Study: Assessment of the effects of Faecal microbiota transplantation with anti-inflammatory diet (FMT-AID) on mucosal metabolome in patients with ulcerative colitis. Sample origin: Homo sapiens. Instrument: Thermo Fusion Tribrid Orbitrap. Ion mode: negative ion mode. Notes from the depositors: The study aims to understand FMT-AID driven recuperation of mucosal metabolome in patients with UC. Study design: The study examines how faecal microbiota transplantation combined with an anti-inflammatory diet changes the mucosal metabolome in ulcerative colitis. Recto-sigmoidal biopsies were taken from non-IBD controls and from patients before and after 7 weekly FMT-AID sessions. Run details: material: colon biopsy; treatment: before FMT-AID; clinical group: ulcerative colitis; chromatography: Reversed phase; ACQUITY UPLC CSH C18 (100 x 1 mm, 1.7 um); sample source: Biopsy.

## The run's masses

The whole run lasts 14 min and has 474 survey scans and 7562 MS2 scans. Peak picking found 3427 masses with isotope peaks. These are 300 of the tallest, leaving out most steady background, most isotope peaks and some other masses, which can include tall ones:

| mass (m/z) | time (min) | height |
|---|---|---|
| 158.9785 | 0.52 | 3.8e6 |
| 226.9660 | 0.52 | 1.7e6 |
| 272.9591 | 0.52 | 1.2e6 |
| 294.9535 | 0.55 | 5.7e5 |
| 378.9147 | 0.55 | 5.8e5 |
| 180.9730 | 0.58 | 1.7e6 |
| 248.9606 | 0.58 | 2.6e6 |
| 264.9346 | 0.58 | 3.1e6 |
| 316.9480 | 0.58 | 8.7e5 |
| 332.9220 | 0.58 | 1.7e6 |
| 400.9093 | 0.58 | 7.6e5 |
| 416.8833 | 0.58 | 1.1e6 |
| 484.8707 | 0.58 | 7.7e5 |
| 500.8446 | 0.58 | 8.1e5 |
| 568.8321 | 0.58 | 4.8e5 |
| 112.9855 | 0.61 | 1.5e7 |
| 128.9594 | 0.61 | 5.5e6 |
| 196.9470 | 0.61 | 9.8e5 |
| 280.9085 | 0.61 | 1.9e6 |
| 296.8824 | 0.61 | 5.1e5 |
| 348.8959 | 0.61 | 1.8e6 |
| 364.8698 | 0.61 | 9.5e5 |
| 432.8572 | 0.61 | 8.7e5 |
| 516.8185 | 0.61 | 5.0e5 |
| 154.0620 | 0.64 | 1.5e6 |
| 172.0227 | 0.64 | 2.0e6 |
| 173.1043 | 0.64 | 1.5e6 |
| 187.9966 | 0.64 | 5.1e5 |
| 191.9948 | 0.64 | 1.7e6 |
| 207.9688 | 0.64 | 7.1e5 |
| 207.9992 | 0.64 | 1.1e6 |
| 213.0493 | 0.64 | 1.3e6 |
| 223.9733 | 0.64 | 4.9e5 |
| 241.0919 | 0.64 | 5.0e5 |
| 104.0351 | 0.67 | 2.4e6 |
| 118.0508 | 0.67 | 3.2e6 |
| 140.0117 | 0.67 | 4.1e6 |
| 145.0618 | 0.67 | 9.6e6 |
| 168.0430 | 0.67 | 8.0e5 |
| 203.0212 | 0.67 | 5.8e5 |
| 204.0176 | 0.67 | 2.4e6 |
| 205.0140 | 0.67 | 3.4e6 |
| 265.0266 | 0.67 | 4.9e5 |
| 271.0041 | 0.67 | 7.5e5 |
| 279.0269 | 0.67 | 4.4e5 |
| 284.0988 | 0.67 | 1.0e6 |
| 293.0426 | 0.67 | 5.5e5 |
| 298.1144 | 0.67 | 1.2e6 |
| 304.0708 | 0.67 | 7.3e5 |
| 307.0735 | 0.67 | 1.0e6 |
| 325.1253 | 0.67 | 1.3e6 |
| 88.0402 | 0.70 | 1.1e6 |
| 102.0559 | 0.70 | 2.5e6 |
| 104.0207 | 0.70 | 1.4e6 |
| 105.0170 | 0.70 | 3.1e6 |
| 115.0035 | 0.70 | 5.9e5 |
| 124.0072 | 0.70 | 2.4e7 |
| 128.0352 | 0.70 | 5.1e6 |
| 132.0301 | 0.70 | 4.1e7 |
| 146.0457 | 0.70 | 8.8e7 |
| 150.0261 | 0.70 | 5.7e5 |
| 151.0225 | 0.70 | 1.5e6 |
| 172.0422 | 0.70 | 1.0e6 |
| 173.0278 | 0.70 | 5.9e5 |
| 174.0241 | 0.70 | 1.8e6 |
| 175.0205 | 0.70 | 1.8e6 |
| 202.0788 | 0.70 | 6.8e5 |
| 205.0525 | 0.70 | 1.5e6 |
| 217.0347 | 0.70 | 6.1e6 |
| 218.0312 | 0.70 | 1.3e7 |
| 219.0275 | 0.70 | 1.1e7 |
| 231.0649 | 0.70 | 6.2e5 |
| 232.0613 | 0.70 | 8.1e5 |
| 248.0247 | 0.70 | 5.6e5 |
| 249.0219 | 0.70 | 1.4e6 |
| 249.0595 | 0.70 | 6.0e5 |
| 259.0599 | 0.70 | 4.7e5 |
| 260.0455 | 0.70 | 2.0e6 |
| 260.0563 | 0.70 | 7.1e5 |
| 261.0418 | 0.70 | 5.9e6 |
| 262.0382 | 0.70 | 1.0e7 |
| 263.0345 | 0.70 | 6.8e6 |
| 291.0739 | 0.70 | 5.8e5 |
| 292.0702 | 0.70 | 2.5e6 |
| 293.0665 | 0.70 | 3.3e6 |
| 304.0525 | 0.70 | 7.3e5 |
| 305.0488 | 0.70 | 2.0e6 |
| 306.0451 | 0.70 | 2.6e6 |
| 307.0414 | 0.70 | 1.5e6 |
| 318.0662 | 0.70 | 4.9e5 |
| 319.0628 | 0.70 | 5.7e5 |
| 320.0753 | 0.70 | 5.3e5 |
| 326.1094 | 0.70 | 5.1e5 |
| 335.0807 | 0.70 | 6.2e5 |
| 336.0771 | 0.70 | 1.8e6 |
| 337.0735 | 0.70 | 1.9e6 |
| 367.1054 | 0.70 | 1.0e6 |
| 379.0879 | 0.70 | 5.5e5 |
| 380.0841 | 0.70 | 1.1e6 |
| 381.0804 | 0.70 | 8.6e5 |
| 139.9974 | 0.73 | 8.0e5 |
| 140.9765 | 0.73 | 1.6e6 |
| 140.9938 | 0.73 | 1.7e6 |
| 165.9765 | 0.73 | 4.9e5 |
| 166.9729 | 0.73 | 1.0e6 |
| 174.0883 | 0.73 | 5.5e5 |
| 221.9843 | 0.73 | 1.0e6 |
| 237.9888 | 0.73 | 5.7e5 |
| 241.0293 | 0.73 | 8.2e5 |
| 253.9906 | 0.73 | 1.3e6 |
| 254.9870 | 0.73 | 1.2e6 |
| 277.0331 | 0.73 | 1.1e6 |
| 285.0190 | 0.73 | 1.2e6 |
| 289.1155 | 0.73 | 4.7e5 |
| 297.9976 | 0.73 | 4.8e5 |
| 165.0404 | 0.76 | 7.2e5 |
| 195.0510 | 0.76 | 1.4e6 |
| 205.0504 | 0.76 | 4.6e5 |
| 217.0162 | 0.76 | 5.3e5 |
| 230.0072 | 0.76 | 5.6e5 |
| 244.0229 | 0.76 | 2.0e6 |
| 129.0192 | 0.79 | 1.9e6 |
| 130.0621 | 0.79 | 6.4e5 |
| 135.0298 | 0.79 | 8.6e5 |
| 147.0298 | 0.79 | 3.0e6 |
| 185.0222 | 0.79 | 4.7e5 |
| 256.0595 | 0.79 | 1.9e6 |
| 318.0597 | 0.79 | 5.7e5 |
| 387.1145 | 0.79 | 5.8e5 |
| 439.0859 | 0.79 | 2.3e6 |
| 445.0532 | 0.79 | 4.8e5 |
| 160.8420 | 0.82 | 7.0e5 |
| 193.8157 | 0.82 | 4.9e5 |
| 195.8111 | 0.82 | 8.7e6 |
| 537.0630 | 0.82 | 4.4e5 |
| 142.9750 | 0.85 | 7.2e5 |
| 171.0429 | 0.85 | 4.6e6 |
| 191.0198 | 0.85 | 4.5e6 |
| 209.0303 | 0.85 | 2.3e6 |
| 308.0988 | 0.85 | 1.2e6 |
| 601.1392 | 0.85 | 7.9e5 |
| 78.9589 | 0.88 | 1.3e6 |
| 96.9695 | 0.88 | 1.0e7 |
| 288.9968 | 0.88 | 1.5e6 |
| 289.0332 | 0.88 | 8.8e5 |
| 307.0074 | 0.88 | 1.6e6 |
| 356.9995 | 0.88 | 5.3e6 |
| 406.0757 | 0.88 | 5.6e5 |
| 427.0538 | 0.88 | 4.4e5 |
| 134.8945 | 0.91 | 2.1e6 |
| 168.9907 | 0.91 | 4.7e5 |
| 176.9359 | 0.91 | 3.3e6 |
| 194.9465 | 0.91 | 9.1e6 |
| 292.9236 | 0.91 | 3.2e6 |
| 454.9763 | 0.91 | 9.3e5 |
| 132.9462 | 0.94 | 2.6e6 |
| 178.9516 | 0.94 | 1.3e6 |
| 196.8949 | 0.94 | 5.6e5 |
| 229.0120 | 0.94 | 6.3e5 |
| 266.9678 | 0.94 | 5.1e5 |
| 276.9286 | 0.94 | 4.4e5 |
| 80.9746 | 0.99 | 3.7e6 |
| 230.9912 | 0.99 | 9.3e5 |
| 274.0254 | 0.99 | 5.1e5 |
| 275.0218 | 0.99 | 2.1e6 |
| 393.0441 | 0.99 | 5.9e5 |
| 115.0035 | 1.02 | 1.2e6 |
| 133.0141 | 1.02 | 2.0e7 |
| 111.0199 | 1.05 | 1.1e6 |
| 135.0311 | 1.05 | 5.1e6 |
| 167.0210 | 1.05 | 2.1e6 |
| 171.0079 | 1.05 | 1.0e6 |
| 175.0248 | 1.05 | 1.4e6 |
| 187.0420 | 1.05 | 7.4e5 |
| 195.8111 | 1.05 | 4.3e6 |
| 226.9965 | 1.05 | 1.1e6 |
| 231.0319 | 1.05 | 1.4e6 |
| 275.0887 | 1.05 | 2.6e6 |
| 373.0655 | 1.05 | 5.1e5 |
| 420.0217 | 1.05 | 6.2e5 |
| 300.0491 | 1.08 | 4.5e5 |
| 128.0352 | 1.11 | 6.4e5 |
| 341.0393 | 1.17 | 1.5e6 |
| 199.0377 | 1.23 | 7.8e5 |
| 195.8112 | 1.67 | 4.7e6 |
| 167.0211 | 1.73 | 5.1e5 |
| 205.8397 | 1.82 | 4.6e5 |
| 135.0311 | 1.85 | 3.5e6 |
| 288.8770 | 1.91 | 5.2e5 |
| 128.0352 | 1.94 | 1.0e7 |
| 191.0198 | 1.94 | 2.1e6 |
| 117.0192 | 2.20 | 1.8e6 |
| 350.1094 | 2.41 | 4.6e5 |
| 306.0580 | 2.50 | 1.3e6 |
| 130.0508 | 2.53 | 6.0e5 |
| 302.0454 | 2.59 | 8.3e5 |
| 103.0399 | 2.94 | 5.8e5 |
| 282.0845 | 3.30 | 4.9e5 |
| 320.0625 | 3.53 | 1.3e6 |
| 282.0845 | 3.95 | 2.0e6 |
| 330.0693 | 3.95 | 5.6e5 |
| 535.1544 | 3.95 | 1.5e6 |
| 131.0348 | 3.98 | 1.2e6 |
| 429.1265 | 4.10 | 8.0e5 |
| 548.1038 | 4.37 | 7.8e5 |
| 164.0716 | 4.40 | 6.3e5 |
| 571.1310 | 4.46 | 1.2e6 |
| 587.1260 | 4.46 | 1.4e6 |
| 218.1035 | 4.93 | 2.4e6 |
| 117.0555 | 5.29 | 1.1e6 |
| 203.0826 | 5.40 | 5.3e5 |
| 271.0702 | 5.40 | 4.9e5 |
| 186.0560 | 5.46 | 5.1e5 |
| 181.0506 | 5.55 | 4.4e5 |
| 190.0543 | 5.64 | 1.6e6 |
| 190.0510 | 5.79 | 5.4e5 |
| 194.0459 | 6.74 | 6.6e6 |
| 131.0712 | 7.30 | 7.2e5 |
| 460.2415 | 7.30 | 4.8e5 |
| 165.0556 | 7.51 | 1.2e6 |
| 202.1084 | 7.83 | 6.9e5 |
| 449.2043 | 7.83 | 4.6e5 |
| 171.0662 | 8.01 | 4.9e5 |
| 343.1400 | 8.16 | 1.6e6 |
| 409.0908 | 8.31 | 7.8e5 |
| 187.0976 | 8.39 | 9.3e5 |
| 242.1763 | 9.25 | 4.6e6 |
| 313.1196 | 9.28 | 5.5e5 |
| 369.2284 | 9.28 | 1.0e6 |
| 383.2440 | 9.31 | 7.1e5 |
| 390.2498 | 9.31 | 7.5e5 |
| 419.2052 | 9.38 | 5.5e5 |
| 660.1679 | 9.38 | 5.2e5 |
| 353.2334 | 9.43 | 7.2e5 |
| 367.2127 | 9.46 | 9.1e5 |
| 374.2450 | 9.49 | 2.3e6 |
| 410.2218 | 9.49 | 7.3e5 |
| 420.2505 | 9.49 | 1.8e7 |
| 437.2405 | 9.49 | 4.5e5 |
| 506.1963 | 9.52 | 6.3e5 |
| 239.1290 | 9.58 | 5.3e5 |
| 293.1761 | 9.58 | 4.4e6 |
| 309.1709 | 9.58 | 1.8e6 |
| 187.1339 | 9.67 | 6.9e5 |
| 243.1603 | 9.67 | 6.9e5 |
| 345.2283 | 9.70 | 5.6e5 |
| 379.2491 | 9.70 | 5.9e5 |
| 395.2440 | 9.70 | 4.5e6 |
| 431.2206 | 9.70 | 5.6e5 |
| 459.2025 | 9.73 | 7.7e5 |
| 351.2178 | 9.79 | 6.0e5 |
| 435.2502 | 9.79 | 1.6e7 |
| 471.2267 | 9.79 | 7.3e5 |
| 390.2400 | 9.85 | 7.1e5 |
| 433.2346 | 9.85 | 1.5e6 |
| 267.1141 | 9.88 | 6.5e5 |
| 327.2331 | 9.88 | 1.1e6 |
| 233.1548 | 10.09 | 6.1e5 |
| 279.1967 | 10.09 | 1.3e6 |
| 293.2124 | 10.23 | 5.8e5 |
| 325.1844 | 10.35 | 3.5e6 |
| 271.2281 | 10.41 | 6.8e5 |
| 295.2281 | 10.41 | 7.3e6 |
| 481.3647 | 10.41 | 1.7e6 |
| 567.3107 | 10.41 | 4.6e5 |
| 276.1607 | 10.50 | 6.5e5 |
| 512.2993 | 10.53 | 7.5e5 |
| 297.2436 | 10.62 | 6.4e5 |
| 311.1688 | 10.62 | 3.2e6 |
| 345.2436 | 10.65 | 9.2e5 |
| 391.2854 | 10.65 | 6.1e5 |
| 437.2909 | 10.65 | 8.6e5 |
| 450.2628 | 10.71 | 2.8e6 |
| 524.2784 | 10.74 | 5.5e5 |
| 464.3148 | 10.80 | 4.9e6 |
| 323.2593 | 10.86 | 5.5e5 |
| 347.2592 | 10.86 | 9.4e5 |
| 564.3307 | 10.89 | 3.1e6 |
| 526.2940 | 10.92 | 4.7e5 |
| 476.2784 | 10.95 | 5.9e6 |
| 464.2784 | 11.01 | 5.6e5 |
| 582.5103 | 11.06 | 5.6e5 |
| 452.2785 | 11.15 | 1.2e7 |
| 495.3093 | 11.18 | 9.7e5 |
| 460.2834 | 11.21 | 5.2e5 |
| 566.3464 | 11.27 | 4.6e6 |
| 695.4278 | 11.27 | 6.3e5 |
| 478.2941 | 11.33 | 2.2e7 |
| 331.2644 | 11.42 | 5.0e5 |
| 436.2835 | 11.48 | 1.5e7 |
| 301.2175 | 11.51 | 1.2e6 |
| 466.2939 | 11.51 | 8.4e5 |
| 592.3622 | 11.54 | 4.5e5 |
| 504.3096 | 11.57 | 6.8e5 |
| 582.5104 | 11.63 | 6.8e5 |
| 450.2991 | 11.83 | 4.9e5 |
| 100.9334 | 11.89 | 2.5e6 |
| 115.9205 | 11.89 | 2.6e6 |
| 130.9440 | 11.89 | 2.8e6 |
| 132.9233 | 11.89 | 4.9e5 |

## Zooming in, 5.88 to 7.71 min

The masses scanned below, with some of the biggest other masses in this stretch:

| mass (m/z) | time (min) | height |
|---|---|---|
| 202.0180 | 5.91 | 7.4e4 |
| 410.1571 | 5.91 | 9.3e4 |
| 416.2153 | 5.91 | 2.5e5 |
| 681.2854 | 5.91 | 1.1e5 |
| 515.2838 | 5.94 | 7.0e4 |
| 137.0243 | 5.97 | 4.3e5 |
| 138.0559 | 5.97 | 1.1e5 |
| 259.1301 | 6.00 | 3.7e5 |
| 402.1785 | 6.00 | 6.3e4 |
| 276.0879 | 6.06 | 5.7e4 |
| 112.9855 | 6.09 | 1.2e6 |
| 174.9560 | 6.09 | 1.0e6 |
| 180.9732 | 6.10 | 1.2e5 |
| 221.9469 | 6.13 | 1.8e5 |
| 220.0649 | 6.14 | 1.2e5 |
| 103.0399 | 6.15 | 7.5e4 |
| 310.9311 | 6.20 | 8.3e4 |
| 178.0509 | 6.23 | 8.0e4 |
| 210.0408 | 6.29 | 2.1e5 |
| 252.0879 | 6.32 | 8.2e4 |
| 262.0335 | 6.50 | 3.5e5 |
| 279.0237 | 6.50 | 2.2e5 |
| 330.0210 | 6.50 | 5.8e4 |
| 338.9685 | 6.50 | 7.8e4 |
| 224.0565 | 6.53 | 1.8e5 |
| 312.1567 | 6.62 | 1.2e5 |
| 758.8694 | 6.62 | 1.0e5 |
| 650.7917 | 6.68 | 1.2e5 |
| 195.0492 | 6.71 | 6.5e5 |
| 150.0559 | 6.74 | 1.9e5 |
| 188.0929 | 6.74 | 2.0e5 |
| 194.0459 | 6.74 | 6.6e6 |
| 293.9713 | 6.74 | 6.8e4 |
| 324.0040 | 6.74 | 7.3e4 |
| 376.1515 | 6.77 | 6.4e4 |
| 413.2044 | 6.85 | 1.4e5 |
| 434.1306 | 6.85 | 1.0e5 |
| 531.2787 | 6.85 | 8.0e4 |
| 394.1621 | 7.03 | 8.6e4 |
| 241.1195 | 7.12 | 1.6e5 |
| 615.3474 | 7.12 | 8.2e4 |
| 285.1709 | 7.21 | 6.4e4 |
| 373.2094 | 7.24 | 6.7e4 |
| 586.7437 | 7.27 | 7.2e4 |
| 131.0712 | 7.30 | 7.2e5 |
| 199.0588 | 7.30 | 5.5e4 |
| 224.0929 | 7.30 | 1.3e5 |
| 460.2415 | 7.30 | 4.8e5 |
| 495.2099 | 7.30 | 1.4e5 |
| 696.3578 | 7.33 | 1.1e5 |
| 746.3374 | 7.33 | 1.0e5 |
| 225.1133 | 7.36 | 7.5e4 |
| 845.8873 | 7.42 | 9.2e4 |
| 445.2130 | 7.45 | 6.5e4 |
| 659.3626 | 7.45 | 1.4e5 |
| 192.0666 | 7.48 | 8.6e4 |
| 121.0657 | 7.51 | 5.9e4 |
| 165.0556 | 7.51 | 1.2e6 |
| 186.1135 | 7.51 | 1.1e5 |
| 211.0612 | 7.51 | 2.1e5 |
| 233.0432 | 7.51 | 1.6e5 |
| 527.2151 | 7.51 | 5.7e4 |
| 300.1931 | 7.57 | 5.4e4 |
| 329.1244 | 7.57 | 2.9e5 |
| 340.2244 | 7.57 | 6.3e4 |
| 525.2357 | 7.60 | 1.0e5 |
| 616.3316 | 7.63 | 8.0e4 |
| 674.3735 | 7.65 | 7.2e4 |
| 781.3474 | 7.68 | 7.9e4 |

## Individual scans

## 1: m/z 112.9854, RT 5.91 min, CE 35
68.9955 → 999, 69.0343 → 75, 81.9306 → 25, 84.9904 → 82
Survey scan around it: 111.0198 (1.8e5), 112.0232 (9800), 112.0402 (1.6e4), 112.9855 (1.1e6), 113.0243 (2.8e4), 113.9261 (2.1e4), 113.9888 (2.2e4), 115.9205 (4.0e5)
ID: [M-H]- of C2HF3O2, probably Trifluoroacetic acid, O=C(O)C(F)(F)F. Likely class: Carboxylic acids and derivatives.
Candidates for C2HF3O2 [M-H]-, with the chance of each: Trifluoroacetic acid, O=C(O)C(F)(F)F: 0.81; other: 0.19
Assigned peaks: 84.9904 CF3O- (CO lost); 68.9955 CF3- (CO2 lost)

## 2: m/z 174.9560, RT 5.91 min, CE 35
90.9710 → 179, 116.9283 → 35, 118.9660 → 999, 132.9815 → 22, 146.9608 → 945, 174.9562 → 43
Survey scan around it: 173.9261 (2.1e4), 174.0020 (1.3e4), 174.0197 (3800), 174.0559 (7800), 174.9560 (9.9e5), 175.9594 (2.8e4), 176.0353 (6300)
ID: Likely calcium adduct ion: CaC3H3O6-.

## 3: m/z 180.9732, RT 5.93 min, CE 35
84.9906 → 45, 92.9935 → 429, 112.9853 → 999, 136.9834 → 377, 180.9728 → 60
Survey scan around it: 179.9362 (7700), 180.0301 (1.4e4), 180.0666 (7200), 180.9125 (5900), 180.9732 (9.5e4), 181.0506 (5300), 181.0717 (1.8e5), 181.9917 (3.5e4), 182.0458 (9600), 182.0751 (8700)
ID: [M-H+HCOONa]- of C2HF3O2, probably Trifluoroacetic acid, O=C(O)C(F)(F)F. Likely class: Carboxylic acids and derivatives. This ion alone may not settle the call. The spectrum may be mixed.
Assigned peaks: 180.9728 C3HF3NaO4- precursor; 136.9834 C2HF3NaO2- (CO2 lost); 112.9853 C2F3O2- (CHNaO2 lost); 84.9906 CF3O- (C2HNaO3 lost)

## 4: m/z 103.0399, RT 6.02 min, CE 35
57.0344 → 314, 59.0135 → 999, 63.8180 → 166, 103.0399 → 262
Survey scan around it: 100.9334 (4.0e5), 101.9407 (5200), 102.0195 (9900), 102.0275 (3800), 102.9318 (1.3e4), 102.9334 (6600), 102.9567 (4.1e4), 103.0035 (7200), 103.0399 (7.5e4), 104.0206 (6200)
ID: Composition C4H7O3-; not identified further.
Assigned peaks: 103.0399 C4H7O3- precursor; 59.0135 C2H3O2- (C2H4O lost); 57.0344 C3H5O- (CH2O2 lost)

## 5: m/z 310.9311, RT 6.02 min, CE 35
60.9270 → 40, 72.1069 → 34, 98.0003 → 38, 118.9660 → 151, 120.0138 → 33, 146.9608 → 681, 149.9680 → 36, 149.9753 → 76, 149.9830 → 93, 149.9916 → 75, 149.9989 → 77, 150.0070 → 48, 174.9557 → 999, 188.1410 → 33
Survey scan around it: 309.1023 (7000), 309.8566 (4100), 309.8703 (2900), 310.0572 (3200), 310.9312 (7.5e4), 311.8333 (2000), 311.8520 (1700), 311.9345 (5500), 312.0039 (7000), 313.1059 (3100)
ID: Reads as inorganic or metal-containing ion.

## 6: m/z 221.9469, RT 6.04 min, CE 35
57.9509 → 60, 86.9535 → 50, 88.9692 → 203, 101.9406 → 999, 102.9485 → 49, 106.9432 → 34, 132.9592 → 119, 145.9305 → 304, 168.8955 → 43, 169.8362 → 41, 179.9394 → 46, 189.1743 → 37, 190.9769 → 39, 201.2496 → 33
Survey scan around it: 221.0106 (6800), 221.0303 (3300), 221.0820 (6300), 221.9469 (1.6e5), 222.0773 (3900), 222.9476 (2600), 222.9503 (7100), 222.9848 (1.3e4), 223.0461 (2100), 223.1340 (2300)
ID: Reads as inorganic or metal-containing ion.

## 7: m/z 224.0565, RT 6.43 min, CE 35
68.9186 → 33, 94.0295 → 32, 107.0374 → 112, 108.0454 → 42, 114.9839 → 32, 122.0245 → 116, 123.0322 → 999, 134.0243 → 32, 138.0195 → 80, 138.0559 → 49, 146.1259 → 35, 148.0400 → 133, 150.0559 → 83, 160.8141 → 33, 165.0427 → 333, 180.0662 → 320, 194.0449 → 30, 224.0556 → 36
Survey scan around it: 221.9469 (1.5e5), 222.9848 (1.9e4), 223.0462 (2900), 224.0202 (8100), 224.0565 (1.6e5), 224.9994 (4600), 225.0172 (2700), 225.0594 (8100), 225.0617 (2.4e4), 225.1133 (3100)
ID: Composition C10H10NO5-; not identified further.
Assigned peaks: 224.0556 C10H10NO5- precursor; 180.0662 C9H10NO3- (CO2 lost); 165.0427 C8H7NO3-•; 150.0559 C8H8NO2- (C2H2O3 lost); 148.0400 C8H6NO2- (C2H4O3 lost); 138.0559 C7H8NO2- (C3H2O3 lost); 138.0195 C6H4NO3- (C4H6O2 lost); 123.0322 C6H5NO2-•; 122.0245 C6H4NO2- (C4H6O3 lost); 108.0454 C6H6NO- (C4H4O4 lost); 107.0374 C6H5NO-•

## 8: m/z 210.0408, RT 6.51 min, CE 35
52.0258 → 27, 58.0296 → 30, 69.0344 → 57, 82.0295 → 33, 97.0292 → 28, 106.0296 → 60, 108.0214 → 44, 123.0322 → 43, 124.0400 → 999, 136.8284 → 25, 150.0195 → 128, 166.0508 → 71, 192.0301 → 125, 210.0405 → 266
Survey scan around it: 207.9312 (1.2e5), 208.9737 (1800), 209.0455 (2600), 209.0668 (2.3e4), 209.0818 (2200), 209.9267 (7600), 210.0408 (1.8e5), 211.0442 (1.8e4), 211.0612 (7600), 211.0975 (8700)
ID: Composition C9H8NO5-; not identified further.
Assigned peaks: 210.0405 C9H8NO5- precursor; 192.0301 C9H6NO4- (H2O lost); 166.0508 C8H8NO3- (CO2 lost); 150.0195 C7H4NO3- (C2H4O2 lost); 124.0400 C6H6NO2- (C3H2O3 lost); 106.0296 C6H4NO- (C3H4O4 lost); 69.0344 C4H5O- (C5H3NO4 lost)

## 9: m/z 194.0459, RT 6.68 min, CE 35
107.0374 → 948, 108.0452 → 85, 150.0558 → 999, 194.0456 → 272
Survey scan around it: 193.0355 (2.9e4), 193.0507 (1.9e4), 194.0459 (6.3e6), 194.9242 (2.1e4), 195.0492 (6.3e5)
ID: Best structure, with high confidence: N-Acetyl Mesalazine, CC(=O)Nc1ccc(O)c(C(=O)O)c1 (C9H9NO4, [M-H]-). Likely class: Benzene and substituted derivatives.
Candidates for C9H9NO4 [M-H]-, with the chance of each: N-Acetyl Mesalazine, CC(=O)Nc1ccc(O)c(C(=O)O)c1: 0.96; other: 0.04
Assigned peaks: 194.0456 C9H8NO4- precursor; 150.0558 C8H8NO2- (CO2 lost); 108.0452 C6H6NO- (C3H2O3 lost); 107.0374 C6H5NO-•

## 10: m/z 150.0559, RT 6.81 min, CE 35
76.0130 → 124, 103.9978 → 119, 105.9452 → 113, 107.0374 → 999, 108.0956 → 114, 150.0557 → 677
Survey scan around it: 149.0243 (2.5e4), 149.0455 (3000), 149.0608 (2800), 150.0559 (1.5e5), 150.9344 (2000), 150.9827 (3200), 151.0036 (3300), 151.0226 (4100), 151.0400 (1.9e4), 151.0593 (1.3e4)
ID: Elutes with scan 9, whose fragments include this mass, so it may be a piece formed before the scan. Without that clue: C8H8NO2-; most likely C8H9NO2 as [M-H]-. No structure assigned.
Candidates for C8H9NO2 [M-H]-, with the chance of each: Acetaminophen, CC(=O)Nc1ccc(O)cc1: 0.41; other: 0.59
Assigned peaks: 150.0557 C8H8NO2- precursor; 107.0374 C6H5NO-•

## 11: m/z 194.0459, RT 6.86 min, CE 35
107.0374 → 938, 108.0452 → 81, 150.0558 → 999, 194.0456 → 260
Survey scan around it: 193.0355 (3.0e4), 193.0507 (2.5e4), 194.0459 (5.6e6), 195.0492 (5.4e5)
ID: Composition C9H8NO4-; not identified further.
Assigned peaks: 194.0456 C9H8NO4- precursor; 150.0558 C8H8NO2- (CO2 lost); 108.0452 C6H6NO- (C3H2O3 lost); 107.0374 C6H5NO-•

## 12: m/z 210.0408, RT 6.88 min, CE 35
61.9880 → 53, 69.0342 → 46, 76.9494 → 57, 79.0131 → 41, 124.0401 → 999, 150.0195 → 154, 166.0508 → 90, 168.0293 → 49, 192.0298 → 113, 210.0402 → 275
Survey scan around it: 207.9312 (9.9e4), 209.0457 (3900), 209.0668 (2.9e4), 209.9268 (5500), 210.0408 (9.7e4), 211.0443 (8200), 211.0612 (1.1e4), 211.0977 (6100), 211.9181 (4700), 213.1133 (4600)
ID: Composition C9H8NO5-; not identified further.
Assigned peaks: 210.0402 C9H8NO5- precursor; 192.0298 C9H6NO4- (H2O lost); 168.0293 C7H6NO4- (C2H2O lost); 166.0508 C8H8NO3- (CO2 lost); 150.0195 C7H4NO3- (C2H4O2 lost); 124.0401 C6H6NO2- (C3H2O3 lost); 69.0342 C4H5O- (C5H3NO4 lost)

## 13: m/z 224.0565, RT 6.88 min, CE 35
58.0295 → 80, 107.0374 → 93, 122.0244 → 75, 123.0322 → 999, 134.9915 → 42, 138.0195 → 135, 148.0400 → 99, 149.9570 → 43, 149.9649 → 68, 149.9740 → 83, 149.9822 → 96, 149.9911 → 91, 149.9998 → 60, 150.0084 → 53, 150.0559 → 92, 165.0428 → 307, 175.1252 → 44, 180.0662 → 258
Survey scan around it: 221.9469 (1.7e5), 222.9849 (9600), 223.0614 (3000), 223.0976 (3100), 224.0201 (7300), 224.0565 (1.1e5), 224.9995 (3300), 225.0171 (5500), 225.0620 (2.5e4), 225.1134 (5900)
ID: C10H10NO5-; most likely C10H11NO5 as [M-H]-. No structure assigned.
Candidates for C10H11NO5 [M-H]-, with the chance of each: 3-acetamido-4-hydroxy-5-methoxybenzoic acid, COc1cc(C(=O)O)cc(NC(C)=O)c1O: 0.10; other: 0.90
Assigned peaks: 180.0662 C9H10NO3- (CO2 lost); 165.0428 C8H7NO3-•; 150.0559 C8H8NO2- (C2H2O3 lost); 148.0400 C8H6NO2- (C2H4O3 lost); 138.0195 C6H4NO3- (C4H6O2 lost); 123.0322 C6H5NO2-•; 122.0244 C6H4NO2- (C4H6O3 lost); 58.0295 C2H4NO- (C8H6O4 lost)

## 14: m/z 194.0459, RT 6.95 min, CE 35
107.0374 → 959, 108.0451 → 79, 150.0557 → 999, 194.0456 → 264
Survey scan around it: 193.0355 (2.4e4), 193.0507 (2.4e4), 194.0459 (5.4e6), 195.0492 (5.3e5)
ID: Best structure, with high confidence: N-Acetyl Mesalazine, CC(=O)Nc1ccc(O)c(C(=O)O)c1 (C9H9NO4, [M-H]-).
Candidates for C9H9NO4 [M-H]-, with the chance of each: N-Acetyl Mesalazine, CC(=O)Nc1ccc(O)c(C(=O)O)c1: 0.96; other: 0.04
Assigned peaks: 194.0456 C9H8NO4- precursor; 150.0557 C8H8NO2- (CO2 lost); 108.0451 C6H6NO- (C3H2O3 lost); 107.0374 C6H5NO-•

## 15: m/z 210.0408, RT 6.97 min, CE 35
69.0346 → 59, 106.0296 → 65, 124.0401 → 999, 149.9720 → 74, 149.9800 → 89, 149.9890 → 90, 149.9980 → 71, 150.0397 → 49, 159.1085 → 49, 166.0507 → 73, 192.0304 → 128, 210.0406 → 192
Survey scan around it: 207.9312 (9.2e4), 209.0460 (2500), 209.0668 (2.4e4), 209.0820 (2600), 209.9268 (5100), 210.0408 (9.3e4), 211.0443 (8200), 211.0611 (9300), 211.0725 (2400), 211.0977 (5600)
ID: Composition C9H8NO5-; not identified further.
Assigned peaks: 210.0406 C9H8NO5- precursor; 192.0304 C9H6NO4- (H2O lost); 166.0507 C8H8NO3- (CO2 lost); 124.0401 C6H6NO2- (C3H2O3 lost); 106.0296 C6H4NO- (C3H4O4 lost); 69.0346 C4H5O- (C5H3NO4 lost)

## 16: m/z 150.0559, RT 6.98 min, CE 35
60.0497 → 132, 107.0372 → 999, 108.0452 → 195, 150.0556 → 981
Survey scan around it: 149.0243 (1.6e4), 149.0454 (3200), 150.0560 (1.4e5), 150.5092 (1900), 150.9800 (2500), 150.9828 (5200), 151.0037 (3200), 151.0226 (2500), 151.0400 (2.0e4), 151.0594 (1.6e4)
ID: This mass peaks at the same time as that of scan 9, whose fragments include this mass, so it may be a piece broken off in the ion source. Without that clue: C8H8NO2-; most likely C8H9NO2 as [M-H]-. No structure assigned.
Candidates for C8H9NO2 [M-H]-, with the chance of each: Acetaminophen, CC(=O)Nc1ccc(O)cc1: 0.41; 2-Acetamidophenol, CC(=O)Nc1ccccc1O: 0.14; other: 0.45
Assigned peaks: 150.0556 C8H8NO2- precursor; 108.0452 C6H6NO- (C2H2O lost); 107.0372 C6H5NO-•

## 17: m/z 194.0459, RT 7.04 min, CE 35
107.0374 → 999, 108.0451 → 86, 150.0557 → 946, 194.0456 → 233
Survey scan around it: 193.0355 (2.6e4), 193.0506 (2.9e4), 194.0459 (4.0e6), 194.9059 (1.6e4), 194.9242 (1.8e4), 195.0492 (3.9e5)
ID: Composition C9H8NO4-; not identified further.
Assigned peaks: 194.0456 C9H8NO4- precursor; 150.0557 C8H8NO2- (CO2 lost); 108.0451 C6H6NO- (C3H2O3 lost); 107.0374 C6H5NO-•

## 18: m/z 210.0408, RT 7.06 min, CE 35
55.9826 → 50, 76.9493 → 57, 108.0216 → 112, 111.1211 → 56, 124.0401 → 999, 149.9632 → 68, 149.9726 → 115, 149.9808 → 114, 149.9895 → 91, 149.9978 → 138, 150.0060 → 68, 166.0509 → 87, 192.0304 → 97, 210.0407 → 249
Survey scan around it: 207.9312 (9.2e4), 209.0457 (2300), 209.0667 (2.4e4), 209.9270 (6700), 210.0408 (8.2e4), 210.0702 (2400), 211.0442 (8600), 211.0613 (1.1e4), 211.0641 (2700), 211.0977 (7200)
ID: Composition C9H8NO5-; not identified further.
Assigned peaks: 210.0407 C9H8NO5- precursor; 192.0304 C9H6NO4- (H2O lost); 166.0509 C8H8NO3- (CO2 lost); 124.0401 C6H6NO2- (C3H2O3 lost); 108.0216 C6H4O2-•

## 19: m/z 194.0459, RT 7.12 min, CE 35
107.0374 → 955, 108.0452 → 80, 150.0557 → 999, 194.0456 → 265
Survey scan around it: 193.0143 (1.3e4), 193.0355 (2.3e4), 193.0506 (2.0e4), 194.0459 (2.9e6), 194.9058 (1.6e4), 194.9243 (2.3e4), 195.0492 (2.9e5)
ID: Best structure, with high confidence: N-Acetyl Mesalazine, CC(=O)Nc1ccc(O)c(C(=O)O)c1 (C9H9NO4, [M-H]-).
Candidates for C9H9NO4 [M-H]-, with the chance of each: N-Acetyl Mesalazine, CC(=O)Nc1ccc(O)c(C(=O)O)c1: 0.96; other: 0.04
Assigned peaks: 194.0456 C9H8NO4- precursor; 150.0557 C8H8NO2- (CO2 lost); 108.0452 C6H6NO- (C3H2O3 lost); 107.0374 C6H5NO-•

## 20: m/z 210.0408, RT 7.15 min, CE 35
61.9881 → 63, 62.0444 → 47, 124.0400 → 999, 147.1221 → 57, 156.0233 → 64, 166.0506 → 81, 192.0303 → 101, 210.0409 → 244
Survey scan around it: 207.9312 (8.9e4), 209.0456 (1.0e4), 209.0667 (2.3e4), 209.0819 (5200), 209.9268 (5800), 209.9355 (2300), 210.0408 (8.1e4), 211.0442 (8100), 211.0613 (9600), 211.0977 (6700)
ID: Composition C9H8NO5-; not identified further. Likely class: Benzene and substituted derivatives.
Assigned peaks: 210.0409 C9H8NO5- precursor; 192.0303 C9H6NO4- (H2O lost); 166.0506 C8H8NO3- (CO2 lost); 124.0400 C6H6NO2- (C3H2O3 lost)

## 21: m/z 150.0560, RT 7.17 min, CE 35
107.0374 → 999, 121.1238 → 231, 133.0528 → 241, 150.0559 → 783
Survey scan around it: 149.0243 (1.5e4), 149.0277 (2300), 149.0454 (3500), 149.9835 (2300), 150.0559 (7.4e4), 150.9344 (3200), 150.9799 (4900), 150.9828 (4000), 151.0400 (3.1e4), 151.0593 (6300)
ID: This mass peaks at the same time as that of scan 9, which has this ion among its fragments, so it may be a piece broken off in the ion source. Without that clue: C8H8NO2-; most likely C8H9NO2 as [M-H]-. No structure assigned.
Candidates for C8H9NO2 [M-H]-, with the chance of each: Acetaminophen, CC(=O)Nc1ccc(O)cc1: 0.41; other: 0.59
Assigned peaks: 150.0559 C8H8NO2- precursor; 133.0528 C8H7NO-•; 107.0374 C6H5NO-•

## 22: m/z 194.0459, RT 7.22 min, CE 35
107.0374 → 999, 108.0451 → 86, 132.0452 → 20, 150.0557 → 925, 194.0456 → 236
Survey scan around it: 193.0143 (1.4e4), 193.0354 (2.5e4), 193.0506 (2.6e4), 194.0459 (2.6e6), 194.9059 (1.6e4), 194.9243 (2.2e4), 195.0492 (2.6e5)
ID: Best structure, with high confidence: N-Acetyl Mesalazine, CC(=O)Nc1ccc(O)c(C(=O)O)c1 (C9H9NO4, [M-H]-).
Candidates for C9H9NO4 [M-H]-, with the chance of each: N-Acetyl Mesalazine, CC(=O)Nc1ccc(O)c(C(=O)O)c1: 0.96; other: 0.04
Assigned peaks: 194.0456 C9H8NO4- precursor; 150.0557 C8H8NO2- (CO2 lost); 108.0451 C6H6NO- (C3H2O3 lost); 107.0374 C6H5NO-•

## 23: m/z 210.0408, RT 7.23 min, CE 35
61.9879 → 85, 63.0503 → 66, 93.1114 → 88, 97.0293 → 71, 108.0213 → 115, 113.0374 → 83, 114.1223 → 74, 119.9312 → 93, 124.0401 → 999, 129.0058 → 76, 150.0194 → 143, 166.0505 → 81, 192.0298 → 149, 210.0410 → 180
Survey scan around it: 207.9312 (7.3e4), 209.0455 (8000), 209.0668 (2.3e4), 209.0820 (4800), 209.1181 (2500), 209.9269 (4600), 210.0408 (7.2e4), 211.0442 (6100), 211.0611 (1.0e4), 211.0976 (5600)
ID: Composition C9H8NO5-; not identified further. Likely class: Benzene and substituted derivatives.
Assigned peaks: 210.0410 C9H8NO5- precursor; 192.0298 C9H6NO4- (H2O lost); 166.0505 C8H8NO3- (CO2 lost); 150.0194 C7H4NO3- (C2H4O2 lost); 124.0401 C6H6NO2- (C3H2O3 lost); 108.0213 C6H4O2-•; 97.0293 C5H5O2- (C4H3NO3 lost)

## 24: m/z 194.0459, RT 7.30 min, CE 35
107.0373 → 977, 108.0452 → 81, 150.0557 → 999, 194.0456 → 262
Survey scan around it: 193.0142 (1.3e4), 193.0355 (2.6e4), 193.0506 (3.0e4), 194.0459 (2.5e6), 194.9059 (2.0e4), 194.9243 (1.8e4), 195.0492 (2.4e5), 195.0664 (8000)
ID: Best structure, with high confidence: N-Acetyl Mesalazine, CC(=O)Nc1ccc(O)c(C(=O)O)c1 (C9H9NO4, [M-H]-).
Candidates for C9H9NO4 [M-H]-, with the chance of each: N-Acetyl Mesalazine, CC(=O)Nc1ccc(O)c(C(=O)O)c1: 0.96; other: 0.04
Assigned peaks: 194.0456 C9H8NO4- precursor; 150.0557 C8H8NO2- (CO2 lost); 108.0452 C6H6NO- (C3H2O3 lost); 107.0373 C6H5NO-•

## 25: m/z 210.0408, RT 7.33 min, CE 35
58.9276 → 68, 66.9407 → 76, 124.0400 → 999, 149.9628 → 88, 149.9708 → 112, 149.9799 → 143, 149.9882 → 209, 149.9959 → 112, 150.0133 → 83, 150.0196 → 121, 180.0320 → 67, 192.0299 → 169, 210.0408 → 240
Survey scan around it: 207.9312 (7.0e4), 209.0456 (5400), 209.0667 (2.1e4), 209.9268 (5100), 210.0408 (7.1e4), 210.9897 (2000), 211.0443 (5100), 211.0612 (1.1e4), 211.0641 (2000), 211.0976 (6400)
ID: Composition C9H8NO5-; not identified further.
Assigned peaks: 210.0408 C9H8NO5- precursor; 192.0299 C9H6NO4- (H2O lost); 150.0196 C7H4NO3- (C2H4O2 lost); 124.0400 C6H6NO2- (C3H2O3 lost)

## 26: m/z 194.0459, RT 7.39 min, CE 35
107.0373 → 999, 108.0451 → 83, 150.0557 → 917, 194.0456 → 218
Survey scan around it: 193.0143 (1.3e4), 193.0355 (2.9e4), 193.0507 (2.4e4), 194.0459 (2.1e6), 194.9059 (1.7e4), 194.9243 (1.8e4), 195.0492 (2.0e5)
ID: Best structure, with high confidence: N-Acetyl Mesalazine, CC(=O)Nc1ccc(O)c(C(=O)O)c1 (C9H9NO4, [M-H]-).
Candidates for C9H9NO4 [M-H]-, with the chance of each: N-Acetyl Mesalazine, CC(=O)Nc1ccc(O)c(C(=O)O)c1: 0.96; other: 0.04
Assigned peaks: 194.0456 C9H8NO4- precursor; 150.0557 C8H8NO2- (CO2 lost); 108.0451 C6H6NO- (C3H2O3 lost); 107.0373 C6H5NO-•

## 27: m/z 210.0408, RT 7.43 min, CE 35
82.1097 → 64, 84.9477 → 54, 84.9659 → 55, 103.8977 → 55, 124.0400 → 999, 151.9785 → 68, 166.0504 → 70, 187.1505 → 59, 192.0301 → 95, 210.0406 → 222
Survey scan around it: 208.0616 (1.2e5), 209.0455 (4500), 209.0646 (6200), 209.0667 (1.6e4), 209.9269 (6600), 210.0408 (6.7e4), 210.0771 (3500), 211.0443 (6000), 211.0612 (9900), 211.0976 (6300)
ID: Composition C9H8NO5-; not identified further.
Assigned peaks: 210.0406 C9H8NO5- precursor; 192.0301 C9H6NO4- (H2O lost); 166.0504 C8H8NO3- (CO2 lost); 124.0400 C6H6NO2- (C3H2O3 lost)

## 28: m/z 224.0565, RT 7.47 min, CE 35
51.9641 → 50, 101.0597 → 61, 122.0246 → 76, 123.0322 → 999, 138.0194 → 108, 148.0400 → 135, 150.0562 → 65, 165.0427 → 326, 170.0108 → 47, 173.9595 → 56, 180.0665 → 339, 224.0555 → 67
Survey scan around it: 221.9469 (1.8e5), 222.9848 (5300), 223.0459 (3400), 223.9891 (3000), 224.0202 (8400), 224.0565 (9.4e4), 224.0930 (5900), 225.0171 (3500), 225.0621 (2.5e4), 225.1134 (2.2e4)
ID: C10H10NO5-; most likely C10H11NO5 as [M-H]-. No structure assigned.
Candidates for C10H11NO5 [M-H]-, with the chance of each: 3-acetamido-4-hydroxy-5-methoxybenzoic acid, COc1cc(C(=O)O)cc(NC(C)=O)c1O: 0.14; COc1c(O)cc(C(=O)O)cc1NC(C)=O (in silico): 0.07; COc1cc(O)c(C(=O)O)cc1NC(C)=O (in silico): 0.03; other: 0.76
Assigned peaks: 224.0555 C10H10NO5- precursor; 180.0665 C9H10NO3- (CO2 lost); 165.0427 C8H7NO3-•; 150.0562 C8H8NO2- (C2H2O3 lost); 148.0400 C8H6NO2- (C2H4O3 lost); 138.0194 C6H4NO3- (C4H6O2 lost); 123.0322 C6H5NO2-•; 122.0246 C6H4NO2- (C4H6O3 lost)

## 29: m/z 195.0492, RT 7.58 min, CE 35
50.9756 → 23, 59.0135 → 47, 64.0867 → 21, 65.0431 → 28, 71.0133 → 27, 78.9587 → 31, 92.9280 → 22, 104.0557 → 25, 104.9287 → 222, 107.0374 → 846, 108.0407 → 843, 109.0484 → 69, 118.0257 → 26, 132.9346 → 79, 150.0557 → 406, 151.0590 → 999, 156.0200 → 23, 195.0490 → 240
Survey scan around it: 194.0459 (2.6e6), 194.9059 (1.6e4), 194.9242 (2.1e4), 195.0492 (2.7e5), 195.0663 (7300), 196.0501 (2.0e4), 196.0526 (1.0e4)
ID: Composition C9H8NO4-; not identified further. The selected precursor is its M+1 isotope peak.

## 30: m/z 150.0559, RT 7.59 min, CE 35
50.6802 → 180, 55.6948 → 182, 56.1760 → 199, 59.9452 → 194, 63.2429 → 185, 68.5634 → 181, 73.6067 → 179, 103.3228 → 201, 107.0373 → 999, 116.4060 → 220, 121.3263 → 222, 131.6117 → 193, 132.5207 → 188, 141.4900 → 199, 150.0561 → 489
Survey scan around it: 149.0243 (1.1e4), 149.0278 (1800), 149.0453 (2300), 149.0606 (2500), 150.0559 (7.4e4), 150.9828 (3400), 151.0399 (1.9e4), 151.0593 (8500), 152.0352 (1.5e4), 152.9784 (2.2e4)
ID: This mass peaks at the same time as that of scan 9, whose fragments include this mass, so it may be a piece broken off in the ion source. Without that clue: Composition C8H8NO2-; not identified further. A better scan would help confirm this. Much of the strong signal is not assigned to this ion.

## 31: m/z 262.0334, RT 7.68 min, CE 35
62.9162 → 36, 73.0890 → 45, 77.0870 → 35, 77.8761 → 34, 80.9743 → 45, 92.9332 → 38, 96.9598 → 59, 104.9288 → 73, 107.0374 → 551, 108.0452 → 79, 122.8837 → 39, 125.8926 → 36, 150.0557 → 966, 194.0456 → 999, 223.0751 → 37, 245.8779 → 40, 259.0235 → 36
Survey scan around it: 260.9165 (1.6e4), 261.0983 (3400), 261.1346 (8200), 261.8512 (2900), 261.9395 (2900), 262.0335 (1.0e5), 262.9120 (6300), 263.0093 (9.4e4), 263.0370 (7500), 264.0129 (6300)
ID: [M-H+HCOONa]- of C9H9NO4, probably N-Acetyl Mesalazine, CC(=O)Nc1ccc(O)c(C(=O)O)c1. This ion alone may not settle the call.
Assigned peaks: 194.0456 C9H8NO4- (CHNaO2 lost); 150.0557 C8H8NO2- (piece *c1cc(NC(C)=O)ccc1O); 108.0452 C6H6NO- (C4H3NaO5 lost); 107.0374 C6H5NO-•

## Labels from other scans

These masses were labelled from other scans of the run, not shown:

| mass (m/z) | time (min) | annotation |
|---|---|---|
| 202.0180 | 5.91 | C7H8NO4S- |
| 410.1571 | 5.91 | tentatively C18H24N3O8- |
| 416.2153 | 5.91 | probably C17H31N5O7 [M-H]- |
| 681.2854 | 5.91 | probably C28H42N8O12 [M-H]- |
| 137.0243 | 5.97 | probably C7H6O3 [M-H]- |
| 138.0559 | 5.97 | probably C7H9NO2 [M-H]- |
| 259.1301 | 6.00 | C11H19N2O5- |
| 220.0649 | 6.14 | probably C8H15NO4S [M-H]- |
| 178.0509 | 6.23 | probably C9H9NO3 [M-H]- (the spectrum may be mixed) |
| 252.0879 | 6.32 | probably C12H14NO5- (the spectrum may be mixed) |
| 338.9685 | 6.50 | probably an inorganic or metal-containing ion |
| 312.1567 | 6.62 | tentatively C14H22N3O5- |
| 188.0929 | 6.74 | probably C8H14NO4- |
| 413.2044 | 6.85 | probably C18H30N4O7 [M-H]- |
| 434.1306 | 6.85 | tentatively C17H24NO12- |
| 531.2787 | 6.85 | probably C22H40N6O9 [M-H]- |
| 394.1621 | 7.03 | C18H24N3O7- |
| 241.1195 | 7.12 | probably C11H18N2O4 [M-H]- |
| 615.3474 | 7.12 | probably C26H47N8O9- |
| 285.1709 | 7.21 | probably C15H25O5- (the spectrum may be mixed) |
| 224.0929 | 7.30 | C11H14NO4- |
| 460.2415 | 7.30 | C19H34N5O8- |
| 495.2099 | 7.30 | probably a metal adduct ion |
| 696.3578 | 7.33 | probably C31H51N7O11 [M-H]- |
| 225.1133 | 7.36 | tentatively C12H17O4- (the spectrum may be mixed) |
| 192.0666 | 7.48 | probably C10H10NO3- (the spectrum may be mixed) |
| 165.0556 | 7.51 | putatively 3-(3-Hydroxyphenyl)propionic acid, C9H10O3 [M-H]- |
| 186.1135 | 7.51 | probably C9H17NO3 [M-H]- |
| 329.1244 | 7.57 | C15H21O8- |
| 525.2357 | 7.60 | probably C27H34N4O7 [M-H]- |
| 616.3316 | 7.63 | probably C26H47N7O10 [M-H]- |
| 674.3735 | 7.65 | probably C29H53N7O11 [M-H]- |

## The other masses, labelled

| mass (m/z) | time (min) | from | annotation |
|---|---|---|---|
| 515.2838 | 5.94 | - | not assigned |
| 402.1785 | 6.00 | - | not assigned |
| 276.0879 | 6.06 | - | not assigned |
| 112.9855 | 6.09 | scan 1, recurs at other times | likely Trifluoroacetic acid, C2HF3O2 [M-H]-, usually a lab contaminant (perhaps background, or a peak's tail) |
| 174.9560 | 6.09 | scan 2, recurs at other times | probably a calcium adduct ion (perhaps background, or a peak's tail) |
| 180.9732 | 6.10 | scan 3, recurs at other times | likely Trifluoroacetic acid, C2HF3O2 [M-H+HCOONa]- (the spectrum may be mixed), usually a lab contaminant (perhaps background, or a peak's tail) |
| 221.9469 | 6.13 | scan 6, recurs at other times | probably an inorganic or metal-containing ion (perhaps background, or a peak's tail) |
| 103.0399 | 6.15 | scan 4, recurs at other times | C4H7O3- (perhaps background, or a peak's tail) |
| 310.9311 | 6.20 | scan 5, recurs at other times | probably an inorganic or metal-containing ion (perhaps background, or a peak's tail) |
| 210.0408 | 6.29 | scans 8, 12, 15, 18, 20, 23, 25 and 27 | C9H8NO5- |
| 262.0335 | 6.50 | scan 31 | likely N-Acetyl Mesalazine, C9H9NO4 [M-H+HCOONa]- |
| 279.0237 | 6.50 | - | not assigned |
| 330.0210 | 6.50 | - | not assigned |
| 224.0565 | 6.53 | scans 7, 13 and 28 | probably C10H11NO5 [M-H]- |
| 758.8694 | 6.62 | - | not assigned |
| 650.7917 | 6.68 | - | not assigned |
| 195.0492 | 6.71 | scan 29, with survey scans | probably an isotope peak of 194.0459 |
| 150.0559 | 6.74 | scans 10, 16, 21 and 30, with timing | C8H8NO2-, probably an in-source fragment of the molecule that gives 194.0459 (N-Acetyl Mesalazine) |
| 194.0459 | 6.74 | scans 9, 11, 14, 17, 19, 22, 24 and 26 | N-Acetyl Mesalazine, C9H9NO4 [M-H]- |
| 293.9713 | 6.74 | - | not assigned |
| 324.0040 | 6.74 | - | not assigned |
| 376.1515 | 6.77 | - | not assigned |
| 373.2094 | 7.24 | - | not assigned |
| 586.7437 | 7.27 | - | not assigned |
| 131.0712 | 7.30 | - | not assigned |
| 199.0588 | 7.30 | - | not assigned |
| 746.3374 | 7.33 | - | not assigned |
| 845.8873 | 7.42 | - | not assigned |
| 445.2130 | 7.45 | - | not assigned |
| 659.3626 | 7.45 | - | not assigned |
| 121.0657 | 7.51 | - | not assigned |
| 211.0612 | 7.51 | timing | probably [M+HCOO]- of the molecule that gives 165.0556 (putatively 3-(3-Hydroxyphenyl)propionic acid) |
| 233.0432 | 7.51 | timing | probably [M-H+HCOONa]- of the molecule that gives 165.0556 (putatively 3-(3-Hydroxyphenyl)propionic acid) |
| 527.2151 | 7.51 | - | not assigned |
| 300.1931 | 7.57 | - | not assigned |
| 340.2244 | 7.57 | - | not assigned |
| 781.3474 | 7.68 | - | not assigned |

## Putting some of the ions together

- At 6.74 min, 2 masses probably come from one molecule, N-Acetyl Mesalazine (C9H9NO4): 194.0459 [M-H]- and 150.0559 fragment.
- At 7.51 min, 3 masses probably come from one molecule, putatively 3-(3-Hydroxyphenyl)propionic acid (C9H10O3): 165.0556 [M-H]-, 211.0612 [M+HCOO]- and 233.0432 [M-H+HCOONa]-.